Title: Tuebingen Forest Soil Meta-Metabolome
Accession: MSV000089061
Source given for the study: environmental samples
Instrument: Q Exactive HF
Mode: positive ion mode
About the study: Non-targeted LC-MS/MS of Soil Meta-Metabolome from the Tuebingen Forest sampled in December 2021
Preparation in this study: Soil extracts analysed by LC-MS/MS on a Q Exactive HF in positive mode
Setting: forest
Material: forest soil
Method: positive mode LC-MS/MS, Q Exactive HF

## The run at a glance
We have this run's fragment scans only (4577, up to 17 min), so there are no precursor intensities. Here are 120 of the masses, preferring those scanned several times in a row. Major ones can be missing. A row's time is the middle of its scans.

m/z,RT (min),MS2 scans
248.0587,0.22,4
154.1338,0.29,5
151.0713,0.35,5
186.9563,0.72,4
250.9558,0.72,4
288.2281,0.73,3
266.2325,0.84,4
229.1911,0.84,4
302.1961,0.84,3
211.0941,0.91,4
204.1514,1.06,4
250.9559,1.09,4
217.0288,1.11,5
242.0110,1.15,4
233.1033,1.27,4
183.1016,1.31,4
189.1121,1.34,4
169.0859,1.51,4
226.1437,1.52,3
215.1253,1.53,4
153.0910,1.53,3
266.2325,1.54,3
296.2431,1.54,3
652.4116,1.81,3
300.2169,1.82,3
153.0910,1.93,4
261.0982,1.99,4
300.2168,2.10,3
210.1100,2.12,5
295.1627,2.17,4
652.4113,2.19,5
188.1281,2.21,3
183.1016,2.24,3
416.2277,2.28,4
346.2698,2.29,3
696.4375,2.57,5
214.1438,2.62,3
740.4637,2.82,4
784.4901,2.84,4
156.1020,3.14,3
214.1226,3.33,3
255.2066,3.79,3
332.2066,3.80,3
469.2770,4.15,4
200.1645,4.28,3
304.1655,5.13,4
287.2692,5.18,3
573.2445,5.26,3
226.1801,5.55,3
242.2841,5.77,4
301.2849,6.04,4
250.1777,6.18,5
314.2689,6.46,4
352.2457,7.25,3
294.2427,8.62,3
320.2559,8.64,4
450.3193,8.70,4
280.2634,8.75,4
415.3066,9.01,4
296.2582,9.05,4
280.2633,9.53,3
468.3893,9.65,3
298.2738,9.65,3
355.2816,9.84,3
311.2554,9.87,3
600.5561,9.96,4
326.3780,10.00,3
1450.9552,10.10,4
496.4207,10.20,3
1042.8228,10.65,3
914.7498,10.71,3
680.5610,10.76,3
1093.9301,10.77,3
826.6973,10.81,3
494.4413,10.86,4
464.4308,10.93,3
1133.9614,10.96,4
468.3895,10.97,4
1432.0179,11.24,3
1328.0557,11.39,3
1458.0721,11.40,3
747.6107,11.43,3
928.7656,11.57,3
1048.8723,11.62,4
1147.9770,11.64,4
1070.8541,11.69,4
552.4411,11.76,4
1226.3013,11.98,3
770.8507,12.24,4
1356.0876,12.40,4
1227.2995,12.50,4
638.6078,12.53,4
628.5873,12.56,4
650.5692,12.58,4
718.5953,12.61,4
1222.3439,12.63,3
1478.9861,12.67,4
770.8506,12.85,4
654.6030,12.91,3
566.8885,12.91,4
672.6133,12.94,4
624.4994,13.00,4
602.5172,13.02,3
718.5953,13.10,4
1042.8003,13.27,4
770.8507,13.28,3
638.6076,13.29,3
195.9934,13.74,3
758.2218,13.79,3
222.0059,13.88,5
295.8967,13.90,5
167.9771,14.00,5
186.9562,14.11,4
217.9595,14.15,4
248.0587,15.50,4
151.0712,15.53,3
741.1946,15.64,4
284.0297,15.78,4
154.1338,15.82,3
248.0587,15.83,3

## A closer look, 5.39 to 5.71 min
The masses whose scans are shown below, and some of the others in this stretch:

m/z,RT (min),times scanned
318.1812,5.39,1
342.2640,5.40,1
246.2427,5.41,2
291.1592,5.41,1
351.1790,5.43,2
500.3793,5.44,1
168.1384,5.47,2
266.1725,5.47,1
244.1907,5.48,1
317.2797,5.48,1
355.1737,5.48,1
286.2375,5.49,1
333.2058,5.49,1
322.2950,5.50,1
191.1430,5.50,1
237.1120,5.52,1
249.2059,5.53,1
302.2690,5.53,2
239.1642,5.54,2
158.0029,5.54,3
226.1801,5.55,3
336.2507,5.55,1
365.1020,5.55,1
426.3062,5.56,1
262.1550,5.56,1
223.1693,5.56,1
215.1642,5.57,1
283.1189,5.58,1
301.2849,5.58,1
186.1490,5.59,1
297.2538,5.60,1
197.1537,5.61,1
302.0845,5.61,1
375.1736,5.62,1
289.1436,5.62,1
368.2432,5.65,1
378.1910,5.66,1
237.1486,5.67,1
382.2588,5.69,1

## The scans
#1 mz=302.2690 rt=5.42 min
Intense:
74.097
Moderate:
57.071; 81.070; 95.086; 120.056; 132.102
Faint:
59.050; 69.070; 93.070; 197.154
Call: Composition C17H36NO3+; not identified further.
Annotated peaks:
95.086: C7H11+
93.070: C7H9+
81.070: C6H9+
69.070: C5H9+
59.050: C3H7O+
57.071: C4H9+

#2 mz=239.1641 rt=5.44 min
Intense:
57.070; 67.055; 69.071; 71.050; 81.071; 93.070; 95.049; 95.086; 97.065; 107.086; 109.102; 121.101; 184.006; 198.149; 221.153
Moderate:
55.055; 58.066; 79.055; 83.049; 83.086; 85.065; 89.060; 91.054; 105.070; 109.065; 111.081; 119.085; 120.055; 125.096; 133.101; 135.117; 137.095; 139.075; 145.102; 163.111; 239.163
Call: Likely formula C14H22O3 ([M+H]+, ion C14H23O3+).
Annotated peaks:
239.163: precursor
145.102: C11H13+
139.075: C8H11O2+
135.117: C10H15+
133.101: C10H13+
125.096: C8H13O+
121.101: C9H13+
119.085: C9H11+
111.081: C7H11O+
109.102: C8H13+
109.065: C7H9O+
107.086: C8H11+
105.070: C8H9+
97.065: C6H9O+
95.086: C7H11+
95.049: C6H7O+
93.070: C7H9+
91.054: C7H7+
85.065: C5H9O+
83.086: C6H11+
83.049: C5H7O+
81.071: C6H9+
79.055: C6H7+
71.050: C4H7O+
69.071: C5H9+
67.055: C5H7+
57.070: C4H9+
55.055: C4H7+

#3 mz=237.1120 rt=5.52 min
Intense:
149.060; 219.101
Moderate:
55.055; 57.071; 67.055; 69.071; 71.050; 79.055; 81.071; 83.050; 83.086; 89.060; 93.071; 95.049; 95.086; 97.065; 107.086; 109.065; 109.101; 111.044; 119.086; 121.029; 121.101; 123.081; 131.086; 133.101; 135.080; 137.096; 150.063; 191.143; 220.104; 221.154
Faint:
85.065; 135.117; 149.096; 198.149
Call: Likely formula C13H16O4 ([M+H]+, ion C13H17O4+).
Annotated peaks:
219.101: C13H15O3+ (loss of H2O)
149.096: C10H13O+ (loss of C3H4O3)
149.060: C9H9O2+ (loss of C4H8O2)
137.096: C9H13O+
135.117: C10H15+
135.080: C9H11O+
133.101: C10H13+
131.086: C10H11+
123.081: C8H11O+
121.101: C9H13+
121.029: C7H5O2+
119.086: C9H11+
111.044: C6H7O2+
109.101: C8H13+
109.065: C7H9O+
107.086: C8H11+
97.065: C6H9O+
95.086: C7H11+
95.049: C6H7O+
93.071: C7H9+
89.060: C4H9O2+
85.065: C5H9O+
83.086: C6H11+
83.050: C5H7O+
81.071: C6H9+
79.055: C6H7+
71.050: C4H7O+
69.071: C5H9+
67.055: C5H7+
57.071: C4H9+
55.055: C4H7+

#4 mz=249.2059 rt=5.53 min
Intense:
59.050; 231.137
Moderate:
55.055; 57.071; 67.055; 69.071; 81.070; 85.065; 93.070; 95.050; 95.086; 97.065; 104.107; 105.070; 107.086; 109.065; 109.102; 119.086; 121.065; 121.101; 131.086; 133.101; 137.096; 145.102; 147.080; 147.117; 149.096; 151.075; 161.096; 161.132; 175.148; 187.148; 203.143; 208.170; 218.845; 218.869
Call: Best ion formula, uncertain: C13H29O4+.
Annotated peaks:
147.117: C11H15+
133.101: C10H13+
121.101: C9H13+
119.086: C9H11+
109.102: C8H13+
109.065: C7H9O+
107.086: C8H11+
105.070: C8H9+
97.065: C6H9O+
95.086: C7H11+
95.050: C6H7O+
93.070: C7H9+
85.065: C5H9O+
81.070: C6H9+
69.071: C5H9+
67.055: C5H7+
59.050: C3H7O+
57.071: C4H9+
55.055: C4H7+

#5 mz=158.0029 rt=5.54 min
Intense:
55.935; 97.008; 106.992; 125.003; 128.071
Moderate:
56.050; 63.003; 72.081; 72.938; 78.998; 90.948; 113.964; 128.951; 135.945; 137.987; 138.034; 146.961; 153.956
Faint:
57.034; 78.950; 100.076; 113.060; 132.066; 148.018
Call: Unassigned.

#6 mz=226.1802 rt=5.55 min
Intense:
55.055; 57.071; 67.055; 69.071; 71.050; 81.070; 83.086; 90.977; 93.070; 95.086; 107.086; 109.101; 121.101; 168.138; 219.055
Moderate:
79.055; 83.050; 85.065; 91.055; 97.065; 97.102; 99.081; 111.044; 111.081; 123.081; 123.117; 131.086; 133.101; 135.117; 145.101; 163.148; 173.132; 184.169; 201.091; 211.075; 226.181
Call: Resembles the [M+H-H2O]+ spectrum of FA 13:1;O2 (m/z 227.1642); the precursor differs by +HN -O. That gives C13H24NO2+. The link is tentative.
Annotated peaks:
226.181: precursor
163.148: C12H19+ (loss of CH5NO2)
135.117: C10H15+ (loss of C3H9NO2)
123.117: C9H15+
121.101: C9H13+
111.081: C7H11O+
109.101: C8H13+
107.086: C8H11+
99.081: C6H11O+
97.102: C7H13+
97.065: C6H9O+
95.086: C7H11+
93.070: C7H9+
85.065: C5H9O+
83.086: C6H11+
83.050: C5H7O+
81.070: C6H9+
79.055: C6H7+
71.050: C4H7O+
69.071: C5H9+
67.055: C5H7+
57.071: C4H9+
55.055: C4H7+

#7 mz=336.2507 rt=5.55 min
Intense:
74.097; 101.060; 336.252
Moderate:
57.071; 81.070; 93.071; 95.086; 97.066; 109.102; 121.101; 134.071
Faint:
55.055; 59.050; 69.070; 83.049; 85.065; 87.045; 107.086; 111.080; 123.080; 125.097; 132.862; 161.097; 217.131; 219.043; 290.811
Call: Small ions: 123.080 C8H11O+, 121.101 C9H13+, 109.102 C8H13+, 107.086 C8H11+, 101.060 C5H9O2+, 95.086 C7H11+, 93.071 C7H9+, 87.045 C4H7O2+, 85.065 C5H9O+, 83.049 C5H7O+, 81.070 C6H9+, 74.097 C4H12N+, 69.070 C5H9+, 59.050 C3H7O+.

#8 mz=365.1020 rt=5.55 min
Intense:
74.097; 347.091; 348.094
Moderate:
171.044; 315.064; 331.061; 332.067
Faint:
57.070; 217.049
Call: Best ion formula, uncertain: C21H17O6+.

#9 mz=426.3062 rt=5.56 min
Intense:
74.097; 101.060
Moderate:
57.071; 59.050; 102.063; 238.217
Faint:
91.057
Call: Ranked ion formulas (unconfirmed): C20H44NO8+ 0.67. Under C20H44NO8+: assigned ions: 101.060 C5H9O2+, 59.050 C3H7O+, 57.071 C4H9+.

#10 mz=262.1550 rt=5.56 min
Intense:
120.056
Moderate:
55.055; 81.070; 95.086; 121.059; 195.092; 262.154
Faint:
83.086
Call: Likely formula C14H19N3O2 ([M+H]+, ion C14H20N3O2+).
Annotated peaks:
262.154: precursor
195.092: C13H11N2+
120.056: C6H6N3+
95.086: C7H11+
83.086: C6H11+
81.070: C6H9+
55.055: C4H7+

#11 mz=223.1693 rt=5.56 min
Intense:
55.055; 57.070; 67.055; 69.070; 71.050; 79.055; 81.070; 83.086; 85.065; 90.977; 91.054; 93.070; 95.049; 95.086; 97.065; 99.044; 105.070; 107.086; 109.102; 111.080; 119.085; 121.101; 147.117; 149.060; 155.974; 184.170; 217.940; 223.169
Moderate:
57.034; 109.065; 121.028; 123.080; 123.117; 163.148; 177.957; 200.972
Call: Likely formula C14H22O2 ([M+H]+, ion C14H23O2+).
Annotated peaks:
223.169: precursor
163.148: C12H19+ (loss of C2H4O2)
147.117: C11H15+ (loss of C3H8O2)
123.117: C9H15+
123.080: C8H11O+
121.101: C9H13+
119.085: C9H11+
111.080: C7H11O+
109.102: C8H13+
109.065: C7H9O+
107.086: C8H11+
105.070: C8H9+
99.044: C5H7O2+
97.065: C6H9O+
95.086: C7H11+
95.049: C6H7O+
93.070: C7H9+
91.054: C7H7+
85.065: C5H9O+
83.086: C6H11+
81.070: C6H9+
79.055: C6H7+
71.050: C4H7O+
69.070: C5H9+
67.055: C5H7+
57.070: C4H9+
57.034: C3H5O+
55.055: C4H7+

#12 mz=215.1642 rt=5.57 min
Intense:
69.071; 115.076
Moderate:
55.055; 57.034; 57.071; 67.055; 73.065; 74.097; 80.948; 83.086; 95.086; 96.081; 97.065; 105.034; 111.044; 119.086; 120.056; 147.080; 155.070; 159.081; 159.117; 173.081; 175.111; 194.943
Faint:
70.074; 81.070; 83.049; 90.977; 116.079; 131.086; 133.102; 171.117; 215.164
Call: Likely formula C12H22O3 ([M+H]+, ion C12H23O3+).
Annotated peaks:
215.164: precursor
133.102: C10H13+
131.086: C10H11+
119.086: C9H11+
115.076: C6H11O2+
111.044: C6H7O2+
97.065: C6H9O+
95.086: C7H11+
83.086: C6H11+
83.049: C5H7O+
81.070: C6H9+
73.065: C4H9O+
69.071: C5H9+
67.055: C5H7+
57.071: C4H9+
57.034: C3H5O+
55.055: C4H7+

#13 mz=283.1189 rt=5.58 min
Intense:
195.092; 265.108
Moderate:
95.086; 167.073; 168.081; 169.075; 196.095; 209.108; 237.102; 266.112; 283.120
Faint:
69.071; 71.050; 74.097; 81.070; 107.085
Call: Best ion formula, uncertain: C15H15N4O2+.

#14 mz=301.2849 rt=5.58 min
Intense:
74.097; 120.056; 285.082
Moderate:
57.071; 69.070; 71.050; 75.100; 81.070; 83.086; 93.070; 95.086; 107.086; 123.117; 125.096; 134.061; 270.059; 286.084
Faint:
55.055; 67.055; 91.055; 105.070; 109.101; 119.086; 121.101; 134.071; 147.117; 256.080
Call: Best ion formula, uncertain: C17H37N2O2+. This spectrum alone may not be enough to confirm it.

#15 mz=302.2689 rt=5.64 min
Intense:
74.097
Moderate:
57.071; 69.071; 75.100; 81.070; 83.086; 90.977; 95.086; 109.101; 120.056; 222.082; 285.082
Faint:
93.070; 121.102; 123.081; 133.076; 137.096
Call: Composition C17H36NO3+; not identified further.
Annotated peaks:
137.096: C9H13O+
123.081: C8H11O+
121.102: C9H13+
109.101: C8H13+
95.086: C7H11+
93.070: C7H9+
83.086: C6H11+
81.070: C6H9+
69.071: C5H9+
57.071: C4H9+

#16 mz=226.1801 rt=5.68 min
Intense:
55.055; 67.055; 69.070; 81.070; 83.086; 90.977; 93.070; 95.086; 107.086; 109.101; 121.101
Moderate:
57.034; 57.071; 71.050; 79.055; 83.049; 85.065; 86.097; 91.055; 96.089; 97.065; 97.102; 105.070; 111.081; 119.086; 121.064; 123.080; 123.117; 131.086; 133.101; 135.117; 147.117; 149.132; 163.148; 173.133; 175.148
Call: Composition C13H24NO2+; not identified further.
Annotated peaks:
173.133: C13H17+ (loss of 2 H2O + NH3)
163.148: C12H19+ (loss of CH5NO2)
149.132: C11H17+ (loss of C2H7NO2)
147.117: C11H15+
135.117: C10H15+ (loss of C3H9NO2)
133.101: C10H13+
131.086: C10H11+
123.117: C9H15+
123.080: C8H11O+
121.101: C9H13+
121.064: C8H9O+
119.086: C9H11+
111.081: C7H11O+
109.101: C8H13+
107.086: C8H11+
105.070: C8H9+
97.102: C7H13+
97.065: C6H9O+
95.086: C7H11+
93.070: C7H9+
91.055: C7H7+
86.097: C5H12N+
85.065: C5H9O+
83.086: C6H11+
83.049: C5H7O+
81.070: C6H9+
79.055: C6H7+
71.050: C4H7O+
69.070: C5H9+
67.055: C5H7+
57.071: C4H9+
57.034: C3H5O+
55.055: C4H7+

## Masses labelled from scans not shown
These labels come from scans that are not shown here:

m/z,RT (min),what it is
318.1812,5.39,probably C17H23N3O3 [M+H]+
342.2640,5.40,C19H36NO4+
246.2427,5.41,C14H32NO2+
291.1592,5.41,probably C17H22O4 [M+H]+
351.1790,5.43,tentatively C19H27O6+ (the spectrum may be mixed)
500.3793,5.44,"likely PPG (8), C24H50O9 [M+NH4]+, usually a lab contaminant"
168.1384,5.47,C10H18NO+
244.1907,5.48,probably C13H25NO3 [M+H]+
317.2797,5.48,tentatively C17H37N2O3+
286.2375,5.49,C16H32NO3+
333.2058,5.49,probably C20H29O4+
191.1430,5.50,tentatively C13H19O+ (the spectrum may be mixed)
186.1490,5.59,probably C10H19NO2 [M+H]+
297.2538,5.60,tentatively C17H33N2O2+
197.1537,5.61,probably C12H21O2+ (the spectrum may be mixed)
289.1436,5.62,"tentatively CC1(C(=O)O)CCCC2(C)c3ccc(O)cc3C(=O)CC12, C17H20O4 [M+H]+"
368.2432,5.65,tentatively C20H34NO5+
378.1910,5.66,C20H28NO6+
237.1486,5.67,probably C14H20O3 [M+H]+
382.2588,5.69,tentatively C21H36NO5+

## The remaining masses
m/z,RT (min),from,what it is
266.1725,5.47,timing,probably [M+Na]+ of the molecule that gives 244.1907 (C13H25NO3)
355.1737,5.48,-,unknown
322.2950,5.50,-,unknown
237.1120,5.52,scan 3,probably C13H16O4 [M+H]+
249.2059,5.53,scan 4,tentatively C13H29O4+
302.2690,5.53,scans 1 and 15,C17H36NO3+
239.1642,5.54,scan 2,probably C14H22O3 [M+H]+
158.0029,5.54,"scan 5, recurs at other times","unknown (perhaps background, or a peak's tail)"
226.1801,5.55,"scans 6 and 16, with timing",probably [M+H-H2O]+ of the molecule that gives 244.1907 (C13H25NO3)
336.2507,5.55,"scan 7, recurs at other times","unknown (perhaps background, or a peak's tail)"
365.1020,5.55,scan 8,tentatively C21H17O6+
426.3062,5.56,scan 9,unknown
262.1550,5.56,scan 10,probably C14H19N3O2 [M+H]+
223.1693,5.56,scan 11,probably C14H22O2 [M+H]+
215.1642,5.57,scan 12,probably C12H22O3 [M+H]+
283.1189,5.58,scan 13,tentatively C15H15N4O2+
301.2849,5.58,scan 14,tentatively C17H37N2O2+
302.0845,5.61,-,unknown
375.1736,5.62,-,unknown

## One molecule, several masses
- At 5.48 min, 3 masses probably come from one molecule, C13H25NO3: 244.1907 [M+H]+, 266.1725 [M+Na]+ and 226.1801 [M+H-H2O]+.